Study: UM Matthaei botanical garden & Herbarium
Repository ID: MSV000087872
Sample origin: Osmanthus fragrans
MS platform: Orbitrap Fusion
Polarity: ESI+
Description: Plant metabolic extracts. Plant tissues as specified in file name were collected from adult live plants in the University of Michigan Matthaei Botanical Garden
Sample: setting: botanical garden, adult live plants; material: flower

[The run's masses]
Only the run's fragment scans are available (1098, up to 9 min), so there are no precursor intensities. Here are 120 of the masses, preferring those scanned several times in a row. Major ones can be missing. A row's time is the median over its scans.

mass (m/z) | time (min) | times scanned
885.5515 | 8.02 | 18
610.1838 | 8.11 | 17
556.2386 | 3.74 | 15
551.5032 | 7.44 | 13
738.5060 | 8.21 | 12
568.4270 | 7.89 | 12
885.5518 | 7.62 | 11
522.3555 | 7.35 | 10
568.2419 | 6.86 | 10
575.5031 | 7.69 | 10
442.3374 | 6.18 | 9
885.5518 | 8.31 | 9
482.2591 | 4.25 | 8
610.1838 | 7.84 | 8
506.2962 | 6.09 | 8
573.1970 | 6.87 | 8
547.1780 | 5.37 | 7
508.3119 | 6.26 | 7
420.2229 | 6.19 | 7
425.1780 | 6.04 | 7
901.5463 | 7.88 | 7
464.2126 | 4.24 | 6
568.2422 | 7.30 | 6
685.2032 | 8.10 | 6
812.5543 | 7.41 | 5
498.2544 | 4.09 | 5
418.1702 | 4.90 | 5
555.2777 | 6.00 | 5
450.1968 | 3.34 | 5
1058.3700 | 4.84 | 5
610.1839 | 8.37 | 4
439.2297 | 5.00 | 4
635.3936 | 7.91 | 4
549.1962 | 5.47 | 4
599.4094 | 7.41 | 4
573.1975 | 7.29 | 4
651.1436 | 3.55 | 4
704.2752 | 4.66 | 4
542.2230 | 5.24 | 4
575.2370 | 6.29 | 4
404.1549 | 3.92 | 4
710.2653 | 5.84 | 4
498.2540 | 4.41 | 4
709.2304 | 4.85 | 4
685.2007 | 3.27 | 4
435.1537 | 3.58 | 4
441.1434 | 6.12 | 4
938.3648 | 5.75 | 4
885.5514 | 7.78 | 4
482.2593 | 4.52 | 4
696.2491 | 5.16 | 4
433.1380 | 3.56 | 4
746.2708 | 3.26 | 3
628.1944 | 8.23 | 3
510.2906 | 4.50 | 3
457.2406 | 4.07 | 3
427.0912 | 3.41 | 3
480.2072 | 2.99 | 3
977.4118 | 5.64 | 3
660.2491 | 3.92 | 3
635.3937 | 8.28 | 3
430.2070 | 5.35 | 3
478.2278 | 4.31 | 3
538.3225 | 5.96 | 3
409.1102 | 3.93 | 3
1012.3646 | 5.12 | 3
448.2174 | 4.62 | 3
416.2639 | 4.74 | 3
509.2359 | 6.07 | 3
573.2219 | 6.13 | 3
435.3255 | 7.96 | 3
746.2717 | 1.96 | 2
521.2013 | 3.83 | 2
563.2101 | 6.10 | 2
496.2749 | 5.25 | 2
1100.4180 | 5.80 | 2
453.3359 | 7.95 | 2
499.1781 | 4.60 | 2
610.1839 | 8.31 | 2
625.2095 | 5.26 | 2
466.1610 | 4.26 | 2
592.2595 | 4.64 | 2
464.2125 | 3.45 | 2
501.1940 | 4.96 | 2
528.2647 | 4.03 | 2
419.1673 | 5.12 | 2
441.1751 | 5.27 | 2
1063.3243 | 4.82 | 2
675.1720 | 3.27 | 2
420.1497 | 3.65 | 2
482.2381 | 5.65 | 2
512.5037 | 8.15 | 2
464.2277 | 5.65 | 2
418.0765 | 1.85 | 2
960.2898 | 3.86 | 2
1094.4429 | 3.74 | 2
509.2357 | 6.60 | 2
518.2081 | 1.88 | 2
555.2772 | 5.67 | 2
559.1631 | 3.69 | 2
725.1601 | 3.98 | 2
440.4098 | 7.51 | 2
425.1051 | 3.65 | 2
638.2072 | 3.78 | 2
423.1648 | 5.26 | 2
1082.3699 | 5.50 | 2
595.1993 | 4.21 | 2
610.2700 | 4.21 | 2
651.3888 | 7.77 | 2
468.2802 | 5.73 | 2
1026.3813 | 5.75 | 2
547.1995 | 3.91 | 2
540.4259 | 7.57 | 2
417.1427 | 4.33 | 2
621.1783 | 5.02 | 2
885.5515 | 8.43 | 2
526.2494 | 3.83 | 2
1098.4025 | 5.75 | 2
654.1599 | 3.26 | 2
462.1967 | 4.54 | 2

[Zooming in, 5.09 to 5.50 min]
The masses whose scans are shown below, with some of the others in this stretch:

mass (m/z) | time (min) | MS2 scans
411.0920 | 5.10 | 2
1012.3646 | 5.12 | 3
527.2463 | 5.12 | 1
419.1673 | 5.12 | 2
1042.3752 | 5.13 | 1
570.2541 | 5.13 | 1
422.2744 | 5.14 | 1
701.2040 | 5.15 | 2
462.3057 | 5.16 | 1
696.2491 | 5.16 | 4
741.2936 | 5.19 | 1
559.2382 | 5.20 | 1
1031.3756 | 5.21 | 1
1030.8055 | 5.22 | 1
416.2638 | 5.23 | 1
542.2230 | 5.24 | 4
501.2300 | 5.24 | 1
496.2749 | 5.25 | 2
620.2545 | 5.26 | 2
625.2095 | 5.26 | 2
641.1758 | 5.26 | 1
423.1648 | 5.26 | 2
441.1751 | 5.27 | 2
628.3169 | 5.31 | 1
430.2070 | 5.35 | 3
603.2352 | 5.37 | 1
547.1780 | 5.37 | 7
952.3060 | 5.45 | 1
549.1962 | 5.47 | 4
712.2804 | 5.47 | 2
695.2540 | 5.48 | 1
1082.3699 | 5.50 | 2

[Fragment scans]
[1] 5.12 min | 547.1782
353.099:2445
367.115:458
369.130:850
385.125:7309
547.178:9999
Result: Likely formula C25H32O12 ([M+Na]+, ion C25H32NaO12+). Confidence 0.98.
Possible structures for C25H32O12 [M+Na]+ (probability):
Ligstroside, CC=C1C(OC2OC(CO)C(O)C(O)C2O)OC=C(C(=O)OC)C1CC(=O)OCCc1ccc(O)cc1 (0.50)
CC=C1C(OC2OC(CO)C(O)C(O)C2O)OC=C(C(=O)OC)C1CC(=O)Oc1ccccc1CCO (0.04)
none of these (0.46)
Fragment ions:
547.178: C25H32NaO12+ (precursor)
385.125: C19H22NaO7+
369.130: C19H22NaO6+
367.115: C19H20NaO6+
353.099: C18H18NaO6+

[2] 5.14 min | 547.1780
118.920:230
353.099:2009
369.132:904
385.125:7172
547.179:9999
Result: Likely formula C25H32O12 ([M+Na]+, ion C25H32NaO12+). Confidence 0.96.
Possible structures for C25H32O12 [M+Na]+ (probability):
Ligstroside, CC=C1C(OC2OC(CO)C(O)C(O)C2O)OC=C(C(=O)OC)C1CC(=O)OCCc1ccc(O)cc1 (0.50)
CC=C1C(OC2OC(CO)C(O)C(O)C2O)OC=C(C(=O)OC)C1CC(=O)Oc1ccccc1CCO (0.04)
none of these (0.46)
Fragment ions:
547.179: C25H32NaO12+ (precursor)
385.125: C19H22NaO7+
353.099: C18H18NaO6+

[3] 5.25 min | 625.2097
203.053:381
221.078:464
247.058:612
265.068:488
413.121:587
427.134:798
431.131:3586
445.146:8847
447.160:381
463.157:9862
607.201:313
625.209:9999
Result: Likely formula C27H38O15 ([M+Na]+, ion C27H38NaO15+). Confidence 0.99. Class: Prenol lipids.
Possible structures for C27H38O15 [M+Na]+ (probability):
CC=C1C(OC2OC(CO)C(O)C(O)C2O)OC=C(C(=O)OC)C1CC(=O)OCC(C(=O)O)C1CCC(C)C1C(=O)O (0.32)
none of these (0.68)
Fragment ions:
625.209: C27H38NaO15+ (precursor)
463.157: C21H28NaO10+
445.146: C21H26NaO9+
431.131: C20H24NaO9+
413.121: C20H22NaO8+
265.068: C11H14NaO6+
247.058: C11H12NaO5+
221.078: C10H14NaO4+

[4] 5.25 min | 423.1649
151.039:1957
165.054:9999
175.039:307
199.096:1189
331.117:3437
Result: Ion formula C21H27O9+; adduct and structure open. Confidence 0.94.
Fragment ions:
331.117: C18H19O6+ (C3H8O3 lost)
199.096: C10H15O4+
165.054: C9H9O3+
151.039: C8H7O3+

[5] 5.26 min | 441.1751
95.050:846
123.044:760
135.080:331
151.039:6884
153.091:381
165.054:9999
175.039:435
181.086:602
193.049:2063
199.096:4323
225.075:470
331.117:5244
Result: Ion formula C21H29O10+; adduct and structure open. This ion alone may not settle the call. Confidence 0.92.
Fragment ions:
331.117: C18H19O6+
225.075: C11H13O5+
199.096: C10H15O4+
193.049: C10H9O4+
181.086: C10H13O3+
175.039: C10H7O3+
165.054: C9H9O3+
151.039: C8H7O3+
123.044: C7H7O2+
95.050: C6H7O+

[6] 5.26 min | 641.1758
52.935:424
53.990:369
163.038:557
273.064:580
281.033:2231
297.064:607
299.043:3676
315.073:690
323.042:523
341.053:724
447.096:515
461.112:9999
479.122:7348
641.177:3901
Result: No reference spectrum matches. Formula: undetermined. Precursor loses C6H10O5 to 479.122, C6H12O6 to 461.112.

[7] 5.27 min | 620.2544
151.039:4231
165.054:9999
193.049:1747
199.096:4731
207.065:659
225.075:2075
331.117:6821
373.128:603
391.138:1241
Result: Elutes with scan 3, and the two masses fit one molecule, C27H38O15, as [M+Na]+ there and [M+NH4]+ here. That would make the ion C27H42NO15+.
Possible structures for C27H38O15 [M+NH4]+ (probability):
CC=C1C(OC2OC(CO)C(O)C(O)C2O)OC=C(C(=O)OC)C1CC(=O)OCC(C(=O)O)C1CCC(C)C1C(=O)O (0.38)
none of these (0.62)
Fragment ions:
331.117: C18H19O6+
225.075: C11H13O5+
207.065: C11H11O4+
199.096: C10H15O4+
193.049: C10H9O4+
165.054: C9H9O3+
151.039: C8H7O3+

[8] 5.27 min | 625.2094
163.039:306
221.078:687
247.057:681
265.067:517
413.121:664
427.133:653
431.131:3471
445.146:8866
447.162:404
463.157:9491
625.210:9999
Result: Likely formula C27H38O15 ([M+Na]+, ion C27H38NaO15+). Confidence 0.99.
Possible structures for C27H38O15 [M+Na]+ (probability):
CC=C1C(OC2OC(CO)C(O)C(O)C2O)OC=C(C(=O)OC)C1CC(=O)OCC(C(=O)O)C1CCC(C)C1C(=O)O (0.32)
none of these (0.68)
Fragment ions:
625.210: C27H38NaO15+ (precursor)
463.157: C21H28NaO10+
447.162: C21H28NaO9+
445.146: C21H26NaO9+
431.131: C20H24NaO9+
413.121: C20H22NaO8+
247.057: C11H12NaO5+
221.078: C10H14NaO4+

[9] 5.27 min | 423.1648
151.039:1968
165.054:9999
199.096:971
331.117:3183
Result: Ion formula C21H27O9+; adduct and structure open. Confidence 0.94.
Fragment ions:
331.117: C18H19O6+ (C3H8O3 lost)
199.096: C10H15O4+
165.054: C9H9O3+
151.039: C8H7O3+

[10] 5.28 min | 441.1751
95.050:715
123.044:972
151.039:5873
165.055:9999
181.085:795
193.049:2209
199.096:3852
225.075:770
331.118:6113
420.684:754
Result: Ion formula C21H29O10+; adduct and structure open. This ion alone may not settle the call. Confidence 0.90.
Fragment ions:
331.118: C18H19O6+
225.075: C11H13O5+
199.096: C10H15O4+
193.049: C10H9O4+
165.055: C9H9O3+
151.039: C8H7O3+
123.044: C7H7O2+
95.050: C6H7O+

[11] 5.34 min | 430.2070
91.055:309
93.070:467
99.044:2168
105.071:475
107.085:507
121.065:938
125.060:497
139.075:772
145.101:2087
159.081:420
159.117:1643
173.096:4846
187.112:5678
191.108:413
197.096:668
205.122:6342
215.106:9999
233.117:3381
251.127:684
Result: Likely formula C20H28O9 ([M+NH4]+, ion C20H32NO9+). Confidence 0.98.
Fragment ions:
251.127: C14H19O4+
233.117: C14H17O3+
215.106: C14H15O2+
205.122: C13H17O2+
197.096: C14H13O+
187.112: C13H15O+
173.096: C12H13O+
159.117: C12H15+
159.081: C11H11O+
145.101: C11H13+
139.075: C8H11O2+
125.060: C7H9O2+
121.065: C8H9O+
107.085: C8H11+
105.071: C8H9+
99.044: C5H7O2+
93.070: C7H9+

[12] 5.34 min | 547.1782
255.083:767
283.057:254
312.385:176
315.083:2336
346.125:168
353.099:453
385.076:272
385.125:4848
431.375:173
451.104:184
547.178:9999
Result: Likely formula C25H32O12 ([M+Na]+, ion C25H32NaO12+). Confidence 0.99.
Possible structures for C25H32O12 [M+Na]+ (probability):
C=CC1C(OC2OC(CO)C(O)C(O)C2O)OC=C(C(=O)OC)C1CC(=O)OCCc1ccc(O)cc1 (in silico) (0.16)
none of these (0.84)
Fragment ions:
547.178: C25H32NaO12+ (precursor)
385.125: C19H22NaO7+
385.076: C16H17O11+
353.099: C18H18NaO6+
315.083: C15H16NaO6+
283.057: C14H12NaO5+
255.083: C10H16NaO6+

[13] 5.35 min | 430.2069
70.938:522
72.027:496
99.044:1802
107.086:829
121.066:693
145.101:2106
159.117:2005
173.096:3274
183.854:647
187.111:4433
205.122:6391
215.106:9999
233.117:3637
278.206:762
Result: Likely formula C20H28O9 ([M+NH4]+, ion C20H32NO9+). Confidence 0.99.
Fragment ions:
233.117: C14H17O3+
215.106: C14H15O2+
205.122: C13H17O2+
187.111: C13H15O+
173.096: C12H13O+
159.117: C12H15+
145.101: C11H13+
121.066: C8H9O+
107.086: C8H11+
99.044: C5H7O2+

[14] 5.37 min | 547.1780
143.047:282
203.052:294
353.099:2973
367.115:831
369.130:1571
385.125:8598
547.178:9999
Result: Level 3: related to the [M+Na]+ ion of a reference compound, COC(=O)C1=COC(OC2OC(CO)C(O)C(O)C2O)C(=CCOC(=O)C=Cc2ccccc2)C1CC(=O)OCCc1ccc(O)cc1, with -C9H6O2 (-146.0368 Da). Ion C25H32NaO12+, neutral C25H32O12. The link is tentative.
Fragment ions:
547.178: C25H32NaO12+ (precursor)
385.125: C19H22NaO7+
369.130: C19H22NaO6+
367.115: C19H20NaO6+
353.099: C18H18NaO6+
143.047: C8H8NaO+

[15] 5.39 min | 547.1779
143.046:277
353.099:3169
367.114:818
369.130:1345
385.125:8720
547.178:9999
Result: Level 3: related to the [M+Na]+ ion of a known compound, COC(=O)C1=COC(OC2OC(CO)C(O)C(O)C2O)C(=CCOC(=O)C=Cc2ccccc2)C1CC(=O)OCCc1ccc(O)cc1, with -C9H6O2 (-146.0368 Da). Formula C25H32O12, [M+Na]+. The link is tentative.
Fragment ions:
547.178: C25H32NaO12+ (precursor)
385.125: C19H22NaO7+
369.130: C19H22NaO6+
367.114: C19H20NaO6+
353.099: C18H18NaO6+
143.046: C8H8NaO+

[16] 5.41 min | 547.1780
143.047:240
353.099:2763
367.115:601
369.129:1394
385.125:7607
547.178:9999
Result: Likely formula C25H32O12 ([M+Na]+, ion C25H32NaO12+). Confidence 0.98.
Possible structures for C25H32O12 [M+Na]+ (probability):
Ligstroside, CC=C1C(OC2OC(CO)C(O)C(O)C2O)OC=C(C(=O)OC)C1CC(=O)OCCc1ccc(O)cc1 (0.50)
CC=C1C(OC2OC(CO)C(O)C(O)C2O)OC=C(C(=O)OC)C1CC(=O)Oc1ccccc1CCO (0.04)
none of these (0.46)
Fragment ions:
547.178: C25H32NaO12+ (precursor)
385.125: C19H22NaO7+
367.115: C19H20NaO6+
353.099: C18H18NaO6+

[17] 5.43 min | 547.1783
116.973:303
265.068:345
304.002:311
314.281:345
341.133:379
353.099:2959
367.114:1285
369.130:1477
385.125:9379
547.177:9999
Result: Likely formula C25H32O12 ([M+Na]+, ion C25H32NaO12+). Confidence 0.96.
Possible structures for C25H32O12 [M+Na]+ (probability):
Ligstroside, CC=C1C(OC2OC(CO)C(O)C(O)C2O)OC=C(C(=O)OC)C1CC(=O)OCCc1ccc(O)cc1 (0.50)
CC=C1C(OC2OC(CO)C(O)C(O)C2O)OC=C(C(=O)OC)C1CC(=O)Oc1ccccc1CCO (0.04)
none of these (0.46)
Fragment ions:
547.177: C25H32NaO12+ (precursor)
385.125: C19H22NaO7+
369.130: C19H22NaO6+
353.099: C18H18NaO6+

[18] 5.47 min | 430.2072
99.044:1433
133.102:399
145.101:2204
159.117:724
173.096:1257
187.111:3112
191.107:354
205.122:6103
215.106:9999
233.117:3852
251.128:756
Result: Likely formula C20H28O9 ([M+NH4]+, ion C20H32NO9+). Confidence 0.99.
Fragment ions:
251.128: C14H19O4+
233.117: C14H17O3+
215.106: C14H15O2+
205.122: C13H17O2+
187.111: C13H15O+
173.096: C12H13O+
159.117: C12H15+
145.101: C11H13+
99.044: C5H7O2+

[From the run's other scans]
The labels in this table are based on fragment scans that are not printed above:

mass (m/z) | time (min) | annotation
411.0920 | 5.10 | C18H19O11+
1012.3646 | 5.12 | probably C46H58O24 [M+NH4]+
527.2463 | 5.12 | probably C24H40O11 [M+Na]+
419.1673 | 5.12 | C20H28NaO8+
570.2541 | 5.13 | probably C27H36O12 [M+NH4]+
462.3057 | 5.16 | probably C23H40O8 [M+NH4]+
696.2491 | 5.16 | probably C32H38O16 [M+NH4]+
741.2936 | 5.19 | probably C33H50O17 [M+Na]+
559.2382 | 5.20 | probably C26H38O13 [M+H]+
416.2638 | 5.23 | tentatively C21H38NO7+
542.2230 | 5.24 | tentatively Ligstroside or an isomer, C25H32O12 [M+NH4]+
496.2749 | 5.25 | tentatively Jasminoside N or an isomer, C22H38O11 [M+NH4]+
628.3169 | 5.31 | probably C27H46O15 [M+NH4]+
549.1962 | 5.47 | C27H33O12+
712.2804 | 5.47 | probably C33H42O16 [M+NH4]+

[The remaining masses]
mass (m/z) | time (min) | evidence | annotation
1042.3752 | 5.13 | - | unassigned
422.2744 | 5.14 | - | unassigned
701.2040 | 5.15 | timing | probably [M+Na]+ of the molecule that gives 696.2491 (C32H38O16)
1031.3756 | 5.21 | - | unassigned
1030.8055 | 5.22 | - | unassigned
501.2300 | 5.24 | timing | probably [M+Na]+ of the molecule that gives 496.2749 (tentatively Jasminoside N or an isomer)
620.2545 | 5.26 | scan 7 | probably C27H38O15 [M+NH4]+
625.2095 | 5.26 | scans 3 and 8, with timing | probably [M+Na]+ of the molecule that gives 620.2545 (C27H38O15)
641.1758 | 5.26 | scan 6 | unassigned
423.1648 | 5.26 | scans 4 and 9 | C21H27O9+
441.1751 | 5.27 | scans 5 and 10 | probably C21H29O10+
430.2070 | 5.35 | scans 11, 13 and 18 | probably C20H28O9 [M+NH4]+
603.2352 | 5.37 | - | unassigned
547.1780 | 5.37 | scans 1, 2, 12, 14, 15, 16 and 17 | probably C25H32O12 [M+Na]+
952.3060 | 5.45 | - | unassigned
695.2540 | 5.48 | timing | probably [M+H]+ of the molecule that gives 712.2804 (C33H42O16)
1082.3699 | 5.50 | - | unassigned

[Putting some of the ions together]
- At 5.16 min, 2 masses probably come from one molecule, C32H38O16: 696.2491 [M+NH4]+ and 701.2040 [M+Na]+.
- At 5.25 min, 2 masses probably come from one molecule, tentatively Jasminoside N or an isomer (C22H38O11): 496.2749 [M+NH4]+ and 501.2300 [M+Na]+.
- At 5.26 min, 2 masses probably come from one molecule, C27H38O15: 620.2545 [M+NH4]+ and 625.2095 [M+Na]+.
- At 5.47 min, 2 masses probably come from one molecule, C33H42O16: 712.2804 [M+NH4]+ and 695.2540 [M+H]+.